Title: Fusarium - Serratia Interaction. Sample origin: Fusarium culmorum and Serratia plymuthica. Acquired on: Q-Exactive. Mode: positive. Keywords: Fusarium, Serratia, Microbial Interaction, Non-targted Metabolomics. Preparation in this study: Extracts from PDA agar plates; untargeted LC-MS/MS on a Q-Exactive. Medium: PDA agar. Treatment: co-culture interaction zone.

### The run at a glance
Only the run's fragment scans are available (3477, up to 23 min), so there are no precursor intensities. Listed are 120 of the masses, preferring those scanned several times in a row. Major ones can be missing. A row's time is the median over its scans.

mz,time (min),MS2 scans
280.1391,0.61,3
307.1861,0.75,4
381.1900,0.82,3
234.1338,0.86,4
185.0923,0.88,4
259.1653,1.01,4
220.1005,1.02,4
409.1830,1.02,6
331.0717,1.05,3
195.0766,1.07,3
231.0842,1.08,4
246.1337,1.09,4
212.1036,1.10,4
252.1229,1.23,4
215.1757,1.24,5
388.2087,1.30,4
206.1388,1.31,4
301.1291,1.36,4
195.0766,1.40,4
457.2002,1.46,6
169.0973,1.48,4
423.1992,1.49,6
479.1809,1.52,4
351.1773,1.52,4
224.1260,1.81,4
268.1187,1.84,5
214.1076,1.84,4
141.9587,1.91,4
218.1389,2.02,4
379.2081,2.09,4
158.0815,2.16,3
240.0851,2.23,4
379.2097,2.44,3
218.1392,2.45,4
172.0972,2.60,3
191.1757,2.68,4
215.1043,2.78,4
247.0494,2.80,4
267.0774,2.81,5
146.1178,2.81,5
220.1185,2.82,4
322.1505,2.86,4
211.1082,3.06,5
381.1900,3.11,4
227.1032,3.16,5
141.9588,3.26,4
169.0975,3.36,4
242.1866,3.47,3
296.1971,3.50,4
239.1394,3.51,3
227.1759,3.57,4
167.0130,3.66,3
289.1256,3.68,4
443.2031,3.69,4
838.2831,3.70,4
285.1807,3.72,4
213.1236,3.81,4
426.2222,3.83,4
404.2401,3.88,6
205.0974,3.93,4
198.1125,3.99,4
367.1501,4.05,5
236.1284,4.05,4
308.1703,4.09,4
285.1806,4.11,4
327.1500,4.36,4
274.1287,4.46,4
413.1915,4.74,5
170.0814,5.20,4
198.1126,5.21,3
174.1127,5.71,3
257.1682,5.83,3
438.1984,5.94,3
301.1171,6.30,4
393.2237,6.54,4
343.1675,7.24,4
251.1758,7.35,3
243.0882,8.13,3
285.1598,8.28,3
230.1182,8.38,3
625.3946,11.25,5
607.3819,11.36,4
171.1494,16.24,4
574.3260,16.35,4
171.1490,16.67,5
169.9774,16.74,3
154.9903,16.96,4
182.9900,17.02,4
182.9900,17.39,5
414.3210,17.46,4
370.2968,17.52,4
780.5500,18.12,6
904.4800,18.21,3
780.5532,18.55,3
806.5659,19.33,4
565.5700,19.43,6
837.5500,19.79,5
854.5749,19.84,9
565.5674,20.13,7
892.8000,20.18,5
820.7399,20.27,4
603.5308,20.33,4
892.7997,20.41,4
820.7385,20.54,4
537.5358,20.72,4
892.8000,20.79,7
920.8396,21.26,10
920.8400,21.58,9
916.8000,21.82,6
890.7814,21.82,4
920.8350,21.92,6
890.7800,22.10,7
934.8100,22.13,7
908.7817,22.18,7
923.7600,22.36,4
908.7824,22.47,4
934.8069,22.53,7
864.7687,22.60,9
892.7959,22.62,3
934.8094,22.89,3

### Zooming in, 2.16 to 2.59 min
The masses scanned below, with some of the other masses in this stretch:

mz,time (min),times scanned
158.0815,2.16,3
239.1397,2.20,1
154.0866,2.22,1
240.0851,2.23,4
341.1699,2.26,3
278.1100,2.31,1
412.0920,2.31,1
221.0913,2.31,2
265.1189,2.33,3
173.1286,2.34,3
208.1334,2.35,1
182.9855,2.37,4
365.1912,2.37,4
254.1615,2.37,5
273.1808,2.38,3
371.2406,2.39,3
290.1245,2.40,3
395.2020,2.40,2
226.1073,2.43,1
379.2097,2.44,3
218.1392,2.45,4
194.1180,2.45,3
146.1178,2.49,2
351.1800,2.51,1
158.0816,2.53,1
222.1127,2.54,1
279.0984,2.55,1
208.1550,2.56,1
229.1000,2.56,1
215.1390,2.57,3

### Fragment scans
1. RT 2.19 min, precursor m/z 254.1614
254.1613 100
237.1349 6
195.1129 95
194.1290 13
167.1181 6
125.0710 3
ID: [M+H]+ of C11H19N5O2; a weak lead is Verpacamide A, NC(N)=NCCCC1NC(=O)C2CCCN2C1=O or something close to it. Likely class: Carboxylic acids and derivatives.
Peak assignments:
  254.1613 precursor
  237.1349 C11H17N4O2+ (NH3 lost)
  195.1129 C10H15N2O2+ (CH5N3 lost)
  194.1290 C10H16N3O+ (CH4N2O lost)
  167.1181 C9H15N2O+ (C2H5N3O lost)

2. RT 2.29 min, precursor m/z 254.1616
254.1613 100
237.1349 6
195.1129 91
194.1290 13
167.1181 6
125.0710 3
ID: The ion is C11H20N5O2+. Likely class: Carboxylic acids and derivatives.
Peak assignments:
  254.1613 precursor
  237.1349 C11H17N4O2+ (NH3 lost)
  195.1129 C10H15N2O2+ (CH5N3 lost)
  194.1290 C10H16N3O+ (CH4N2O lost)
  167.1181 C9H15N2O+ (C2H5N3O lost)

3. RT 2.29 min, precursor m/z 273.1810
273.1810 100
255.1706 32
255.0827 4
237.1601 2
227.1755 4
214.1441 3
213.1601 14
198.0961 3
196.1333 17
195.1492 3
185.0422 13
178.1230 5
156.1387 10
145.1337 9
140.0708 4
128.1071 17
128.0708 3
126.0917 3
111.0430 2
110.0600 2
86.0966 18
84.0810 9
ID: C13H25N2O4+; most likely C13H24N2O4 as [M+H]+. No structure assigned.
Candidates for C13H24N2O4 [M+H]+, with the chance of each:
  19% CC(=O)NCCCCCNC(=O)CCCCC(=O)O (in silico)
  81% not listed
Peak assignments:
  273.1810 precursor
  255.1706 C13H23N2O3+ (H2O lost)
  237.1601 C13H21N2O2+ (2 H2O lost)
  227.1755 C12H23N2O2+ (CH2O2 lost)
  214.1441 C11H20NO3+ (C2H5NO lost)
  213.1601 C11H21N2O2+ (C2H4O2 lost)
  196.1333 C11H18NO2+ (C2H7NO2 lost)
  195.1492 C11H19N2O+ (C2H6O3 lost)
  178.1230 C11H16NO+
  156.1387 C9H18NO+
  145.1337 C7H17N2O+
  140.0708 C7H10NO2+
  128.1071 C7H14NO+
  128.0708 C6H10NO2+
  126.0917 C7H12NO+
  110.0600 C6H8NO+
  86.0966 C5H12N+
  84.0810 C5H10N+

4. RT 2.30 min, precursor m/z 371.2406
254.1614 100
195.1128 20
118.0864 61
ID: Fragments with one fitting formula: 118.0864 C5H12NO2+. No formula scored well. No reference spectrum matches.

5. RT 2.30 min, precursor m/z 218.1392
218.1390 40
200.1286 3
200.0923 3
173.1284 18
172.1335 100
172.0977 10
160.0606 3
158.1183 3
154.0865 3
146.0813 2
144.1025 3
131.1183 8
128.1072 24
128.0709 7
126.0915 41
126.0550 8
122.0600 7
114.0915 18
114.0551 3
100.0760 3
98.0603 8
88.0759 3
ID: The ion is C10H20NO4+. Likely class: Carboxylic acids and derivatives.
Peak assignments:
  218.1390 precursor
  172.1335 C9H18NO2+ (CH2O2 lost)
  172.0977 C8H14NO3+ (C2H6O lost)
  128.1072 C7H14NO+ (C3H6O3 lost)
  128.0709 C6H10NO2+ (C4H10O2 lost)
  126.0915 C7H12NO+ (C3H8O3 lost)
  122.0600 C7H8NO+
  114.0915 C6H12NO+
  98.0603 C5H8NO+

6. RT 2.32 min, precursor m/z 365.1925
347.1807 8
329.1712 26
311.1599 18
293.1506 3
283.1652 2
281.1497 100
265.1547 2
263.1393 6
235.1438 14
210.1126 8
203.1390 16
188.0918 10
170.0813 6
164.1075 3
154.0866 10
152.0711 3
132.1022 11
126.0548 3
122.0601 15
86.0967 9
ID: C15H29N2O8+; most likely C15H28N2O8 as [M+H]+. No structure assigned. Likely class: Carboxylic acids and derivatives.
Peak assignments:
  347.1807 C15H27N2O7+ (H2O lost)
  329.1712 C15H25N2O6+ (2 H2O lost)
  311.1599 C15H23N2O5+ (3 H2O lost)
  281.1497 C14H21N2O4+
  263.1393 C14H19N2O3+
  235.1438 C13H19N2O2+
  203.1390 C9H19N2O3+
  188.0918 C8H14NO4+
  170.0813 C8H12NO3+
  154.0866 C8H12NO2+
  132.1022 C6H14NO2+
  122.0601 C7H8NO+
  86.0967 C5H12N+

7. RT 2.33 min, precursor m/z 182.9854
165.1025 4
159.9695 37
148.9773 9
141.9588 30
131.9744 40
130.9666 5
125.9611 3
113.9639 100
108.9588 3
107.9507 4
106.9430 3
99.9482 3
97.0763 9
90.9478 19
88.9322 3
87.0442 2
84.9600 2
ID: Likely inorganic or metal-containing ion.

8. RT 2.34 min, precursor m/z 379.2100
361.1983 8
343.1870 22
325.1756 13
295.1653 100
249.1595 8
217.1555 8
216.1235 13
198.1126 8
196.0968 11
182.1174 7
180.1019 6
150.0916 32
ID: C16H31N2O8+; most likely C16H30N2O8 as [M+H]+. No structure assigned. Likely class: Carboxylic acids and derivatives.
Candidates for C16H30N2O8 [M+H]+, with the chance of each:
  15% CC(C)C(NC(=O)C(NCC(=O)C(O)C(O)C(O)CO)C(C)C)C(=O)O (in silico)
  4% CC(C)C(NC(=O)C(NCC1(O)OCC(O)C(O)C1O)C(C)C)C(=O)O (in silico)
  81% not listed
Peak assignments:
  361.1983 C16H29N2O7+ (H2O lost)
  343.1870 C16H27N2O6+ (2 H2O lost)
  325.1756 C16H25N2O5+ (3 H2O lost)
  295.1653 C15H23N2O4+
  249.1595 C14H21N2O2+
  217.1555 C10H21N2O3+
  216.1235 C10H18NO4+
  198.1126 C10H16NO3+
  196.0968 C10H14NO3+
  182.1174 C10H16NO2+
  180.1019 C10H14NO2+
  150.0916 C9H12NO+

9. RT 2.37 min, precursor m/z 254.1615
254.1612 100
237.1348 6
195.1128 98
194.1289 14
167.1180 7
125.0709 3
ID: The ion is C11H20N5O2+. Likely class: Carboxylic acids and derivatives.
Peak assignments:
  254.1612 precursor
  237.1348 C11H17N4O2+ (NH3 lost)
  195.1128 C10H15N2O2+ (CH5N3 lost)
  194.1289 C10H16N3O+ (CH4N2O lost)
  167.1180 C9H15N2O+ (C2H5N3O lost)

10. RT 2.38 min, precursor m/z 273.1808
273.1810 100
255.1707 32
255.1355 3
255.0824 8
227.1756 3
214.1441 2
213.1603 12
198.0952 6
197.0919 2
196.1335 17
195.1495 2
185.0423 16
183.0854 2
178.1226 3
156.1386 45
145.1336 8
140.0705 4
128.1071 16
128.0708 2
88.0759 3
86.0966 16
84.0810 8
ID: C13H25N2O4+; most likely C13H24N2O4 as [M+H]+. No structure assigned.
Candidates for C13H24N2O4 [M+H]+, with the chance of each:
  13% CC(=O)NCCCCCNC(=O)CCCCC(=O)O (in silico)
  87% not listed
Peak assignments:
  273.1810 precursor
  255.1707 C13H23N2O3+ (H2O lost)
  227.1756 C12H23N2O2+ (CH2O2 lost)
  214.1441 C11H20NO3+ (C2H5NO lost)
  213.1603 C11H21N2O2+ (C2H4O2 lost)
  196.1335 C11H18NO2+ (C2H7NO2 lost)
  178.1226 C11H16NO+
  156.1386 C9H18NO+
  145.1336 C7H17N2O+
  140.0705 C7H10NO2+
  128.1071 C7H14NO+
  88.0759 C4H10NO+
  86.0966 C5H12N+
  84.0810 C5H10N+

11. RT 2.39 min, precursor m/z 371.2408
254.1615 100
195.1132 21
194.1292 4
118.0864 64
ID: Fragments with one fitting formula: 118.0864 C5H12NO2+. No formula scored well. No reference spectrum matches.

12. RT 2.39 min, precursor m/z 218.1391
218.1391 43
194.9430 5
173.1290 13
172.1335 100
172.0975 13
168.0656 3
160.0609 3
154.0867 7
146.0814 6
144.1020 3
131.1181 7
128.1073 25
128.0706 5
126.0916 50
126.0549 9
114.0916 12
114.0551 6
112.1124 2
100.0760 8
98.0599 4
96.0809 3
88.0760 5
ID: The ion is C10H20NO4+. Likely class: Carboxylic acids and derivatives.
Peak assignments:
  218.1391 precursor
  172.1335 C9H18NO2+ (CH2O2 lost)
  172.0975 C8H14NO3+ (C2H6O lost)
  154.0867 C8H12NO2+
  146.0814 C6H12NO3+ (C4H8O lost)
  128.1073 C7H14NO+ (C3H6O3 lost)
  128.0706 C6H10NO2+ (C4H10O2 lost)
  126.0916 C7H12NO+ (C3H8O3 lost)
  114.0916 C6H12NO+
  114.0551 C5H8NO2+
  100.0760 C5H10NO+
  98.0599 C5H8NO+
  88.0760 C4H10NO+

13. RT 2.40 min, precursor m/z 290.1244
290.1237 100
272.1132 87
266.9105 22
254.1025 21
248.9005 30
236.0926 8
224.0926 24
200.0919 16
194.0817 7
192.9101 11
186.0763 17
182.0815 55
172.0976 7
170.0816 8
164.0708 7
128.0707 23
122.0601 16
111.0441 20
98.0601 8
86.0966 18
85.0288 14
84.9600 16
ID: The ion is C12H20NO7+.
Peak assignments:
  290.1237 precursor
  272.1132 C12H18NO6+ (H2O lost)
  254.1025 C12H16NO5+ (2 H2O lost)
  236.0926 C12H14NO4+ (3 H2O lost)
  224.0926 C11H14NO4+
  200.0919 C9H14NO4+ (C3H6O3 lost)
  194.0817 C10H12NO3+
  186.0763 C8H12NO4+
  182.0815 C9H12NO3+
  172.0976 C8H14NO3+
  170.0816 C8H12NO3+
  164.0708 C9H10NO2+
  128.0707 C6H10NO2+
  122.0601 C7H8NO+
  111.0441 C6H7O2+
  98.0601 C5H8NO+
  86.0966 C5H12N+
  85.0288 C4H5O2+

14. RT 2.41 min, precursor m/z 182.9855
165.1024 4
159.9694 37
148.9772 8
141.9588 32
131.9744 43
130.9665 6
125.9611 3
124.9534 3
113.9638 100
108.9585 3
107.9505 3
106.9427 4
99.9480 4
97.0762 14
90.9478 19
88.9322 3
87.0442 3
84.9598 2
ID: Likely inorganic or metal-containing ion.

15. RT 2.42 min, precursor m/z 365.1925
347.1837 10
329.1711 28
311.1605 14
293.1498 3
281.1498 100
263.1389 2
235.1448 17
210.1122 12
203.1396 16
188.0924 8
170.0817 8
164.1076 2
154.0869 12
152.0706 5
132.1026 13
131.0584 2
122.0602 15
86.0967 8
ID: C15H29N2O8+; most likely C15H28N2O8 as [M+H]+. No structure assigned. Likely class: Carboxylic acids and derivatives.
Peak assignments:
  329.1711 C15H25N2O6+ (2 H2O lost)
  311.1605 C15H23N2O5+ (3 H2O lost)
  281.1498 C14H21N2O4+
  235.1448 C13H19N2O2+
  203.1396 C9H19N2O3+
  188.0924 C8H14NO4+
  170.0817 C8H12NO3+
  154.0869 C8H12NO2+
  152.0706 C8H10NO2+
  132.1026 C6H14NO2+
  122.0602 C7H8NO+
  86.0967 C5H12N+

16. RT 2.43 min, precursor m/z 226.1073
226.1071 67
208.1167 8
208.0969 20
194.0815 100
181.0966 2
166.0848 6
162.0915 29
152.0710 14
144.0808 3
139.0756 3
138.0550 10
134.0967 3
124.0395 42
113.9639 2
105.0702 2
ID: The ion is C11H16NO4+.
Peak assignments:
  226.1071 precursor
  208.0969 C11H14NO3+ (H2O lost)
  194.0815 C10H12NO3+ (CH4O lost)
  162.0915 C10H12NO+ (CH2O2 + H2O lost)
  152.0710 C8H10NO2+ (C3H6O2 lost)
  138.0550 C7H8NO2+ (C4H8O2 lost)
  124.0395 C6H6NO2+

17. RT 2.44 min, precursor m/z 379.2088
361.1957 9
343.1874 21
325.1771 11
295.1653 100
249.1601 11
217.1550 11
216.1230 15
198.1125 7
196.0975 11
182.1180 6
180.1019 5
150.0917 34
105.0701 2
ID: C16H31N2O8+; most likely C16H30N2O8 as [M+H]+. No structure assigned. Likely class: Carboxylic acids and derivatives.
Candidates for C16H30N2O8 [M+H]+, with the chance of each:
  15% CC(C)C(NC(=O)C(NCC(=O)C(O)C(O)C(O)CO)C(C)C)C(=O)O (in silico)
  4% CC(C)C(NC(=O)C(NCC1(O)OCC(O)C(O)C1O)C(C)C)C(=O)O (in silico)
  81% not listed
Peak assignments:
  361.1957 C16H29N2O7+ (H2O lost)
  343.1874 C16H27N2O6+ (2 H2O lost)
  325.1771 C16H25N2O5+ (3 H2O lost)
  295.1653 C15H23N2O4+
  249.1601 C14H21N2O2+
  217.1550 C10H21N2O3+
  216.1230 C10H18NO4+
  198.1125 C10H16NO3+
  196.0975 C10H14NO3+
  182.1180 C10H16NO2+
  180.1019 C10H14NO2+
  150.0917 C9H12NO+

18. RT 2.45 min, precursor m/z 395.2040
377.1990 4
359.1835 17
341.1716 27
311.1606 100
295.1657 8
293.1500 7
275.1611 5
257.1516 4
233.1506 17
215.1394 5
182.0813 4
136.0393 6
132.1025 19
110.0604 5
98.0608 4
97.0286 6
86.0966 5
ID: C16H31N2O9+; most likely C16H30N2O9 as [M+H]+. No structure assigned. Likely class: Carboxylic acids and derivatives.
Peak assignments:
  359.1835 C16H27N2O7+ (2 H2O lost)
  341.1716 C16H25N2O6+ (3 H2O lost)
  311.1606 C15H23N2O5+
  295.1657 C15H23N2O4+
  293.1500 C15H21N2O4+
  275.1611 C12H23N2O5+
  233.1506 C10H21N2O4+
  215.1394 C10H19N2O3+
  182.0813 C9H12NO3+
  136.0393 C7H6NO2+
  132.1025 C6H14NO2+
  110.0604 C6H8NO+
  98.0608 C5H8NO+
  97.0286 C5H5O2+
  86.0966 C5H12N+

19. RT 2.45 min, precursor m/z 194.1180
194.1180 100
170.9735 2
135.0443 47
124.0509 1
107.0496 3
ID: The ion is C11H16NO2+.
Peak assignments:
  194.1180 precursor
  135.0443 C8H7O2+ (C3H9N lost)
  107.0496 C7H7O+ (C4H9NO lost)

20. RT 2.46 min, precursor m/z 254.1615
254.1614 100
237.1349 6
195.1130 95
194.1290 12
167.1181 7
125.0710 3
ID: The ion is C11H20N5O2+. Likely class: Carboxylic acids and derivatives.
Peak assignments:
  254.1614 precursor
  237.1349 C11H17N4O2+ (NH3 lost)
  195.1130 C10H15N2O2+ (CH5N3 lost)
  194.1290 C10H16N3O+ (CH4N2O lost)
  167.1181 C9H15N2O+ (C2H5N3O lost)

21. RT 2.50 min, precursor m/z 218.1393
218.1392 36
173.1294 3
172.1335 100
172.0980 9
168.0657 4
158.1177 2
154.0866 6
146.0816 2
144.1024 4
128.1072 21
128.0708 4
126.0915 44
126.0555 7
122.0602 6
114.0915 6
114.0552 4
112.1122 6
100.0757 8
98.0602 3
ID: The ion is C10H20NO4+. Likely class: Carboxylic acids and derivatives.
Peak assignments:
  218.1392 precursor
  172.1335 C9H18NO2+ (CH2O2 lost)
  172.0980 C8H14NO3+ (C2H6O lost)
  154.0866 C8H12NO2+
  128.1072 C7H14NO+ (C3H6O3 lost)
  128.0708 C6H10NO2+ (C4H10O2 lost)
  126.0915 C7H12NO+ (C3H8O3 lost)
  122.0602 C7H8NO+
  114.0915 C6H12NO+
  114.0552 C5H8NO2+
  112.1122 C7H14N+
  100.0757 C5H10NO+

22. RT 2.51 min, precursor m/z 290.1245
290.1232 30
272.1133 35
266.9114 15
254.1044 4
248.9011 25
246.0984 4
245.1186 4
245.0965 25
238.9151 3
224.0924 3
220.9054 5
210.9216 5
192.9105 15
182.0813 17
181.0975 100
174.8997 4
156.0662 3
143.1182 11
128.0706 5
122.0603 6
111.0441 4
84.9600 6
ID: The ion is C12H20NO7+. A better scan would help confirm this. Some main peaks are unassigned, so the spectrum may be mixed.

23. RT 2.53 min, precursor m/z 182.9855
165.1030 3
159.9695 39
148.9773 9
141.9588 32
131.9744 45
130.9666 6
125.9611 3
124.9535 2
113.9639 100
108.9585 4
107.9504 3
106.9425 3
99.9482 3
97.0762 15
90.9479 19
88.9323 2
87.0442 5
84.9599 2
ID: Likely inorganic or metal-containing ion.

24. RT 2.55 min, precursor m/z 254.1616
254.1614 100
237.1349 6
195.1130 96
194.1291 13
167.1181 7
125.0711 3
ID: [M+H]+ of C11H19N5O2; a weak lead is Verpacamide A, NC(N)=NCCCC1NC(=O)C2CCCN2C1=O or something close to it. Likely class: Carboxylic acids and derivatives.
Peak assignments:
  254.1614 precursor
  237.1349 C11H17N4O2+ (NH3 lost)
  195.1130 C10H15N2O2+ (CH5N3 lost)
  194.1291 C10H16N3O+ (CH4N2O lost)
  167.1181 C9H15N2O+ (C2H5N3O lost)

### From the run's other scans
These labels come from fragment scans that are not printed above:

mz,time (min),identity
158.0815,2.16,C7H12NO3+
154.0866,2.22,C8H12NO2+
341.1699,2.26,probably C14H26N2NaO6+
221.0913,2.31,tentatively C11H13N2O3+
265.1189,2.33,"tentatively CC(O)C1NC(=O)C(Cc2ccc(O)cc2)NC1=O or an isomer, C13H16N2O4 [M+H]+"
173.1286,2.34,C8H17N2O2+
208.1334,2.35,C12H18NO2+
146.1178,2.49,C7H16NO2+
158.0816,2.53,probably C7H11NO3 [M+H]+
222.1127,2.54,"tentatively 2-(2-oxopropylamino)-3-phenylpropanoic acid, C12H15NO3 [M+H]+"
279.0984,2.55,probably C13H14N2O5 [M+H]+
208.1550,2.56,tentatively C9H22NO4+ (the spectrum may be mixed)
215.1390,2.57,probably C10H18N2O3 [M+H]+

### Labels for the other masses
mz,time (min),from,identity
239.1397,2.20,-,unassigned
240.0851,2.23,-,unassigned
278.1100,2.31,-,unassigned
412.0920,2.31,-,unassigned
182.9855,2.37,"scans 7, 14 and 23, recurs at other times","probably an inorganic or metal-containing ion (perhaps background, or a peak's tail)"
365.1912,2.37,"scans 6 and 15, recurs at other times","probably C15H28N2O8 [M+H]+ (perhaps background, or a peak's tail)"
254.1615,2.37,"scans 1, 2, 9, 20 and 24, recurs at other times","tentatively Verpacamide A or an isomer, C11H19N5O2 [M+H]+ (perhaps background, or a peak's tail)"
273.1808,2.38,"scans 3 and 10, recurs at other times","probably C13H24N2O4 [M+H]+ (perhaps background, or a peak's tail)"
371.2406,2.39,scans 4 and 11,unassigned
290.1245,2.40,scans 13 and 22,C12H20NO7+
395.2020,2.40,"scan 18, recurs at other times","probably C16H30N2O9 [M+H]+ (perhaps background, or a peak's tail)"
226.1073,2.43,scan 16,C11H16NO4+
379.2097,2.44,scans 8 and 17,probably C16H30N2O8 [M+H]+
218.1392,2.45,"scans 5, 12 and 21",C10H20NO4+
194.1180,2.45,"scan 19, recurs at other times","C11H16NO2+ (perhaps background, or a peak's tail)"
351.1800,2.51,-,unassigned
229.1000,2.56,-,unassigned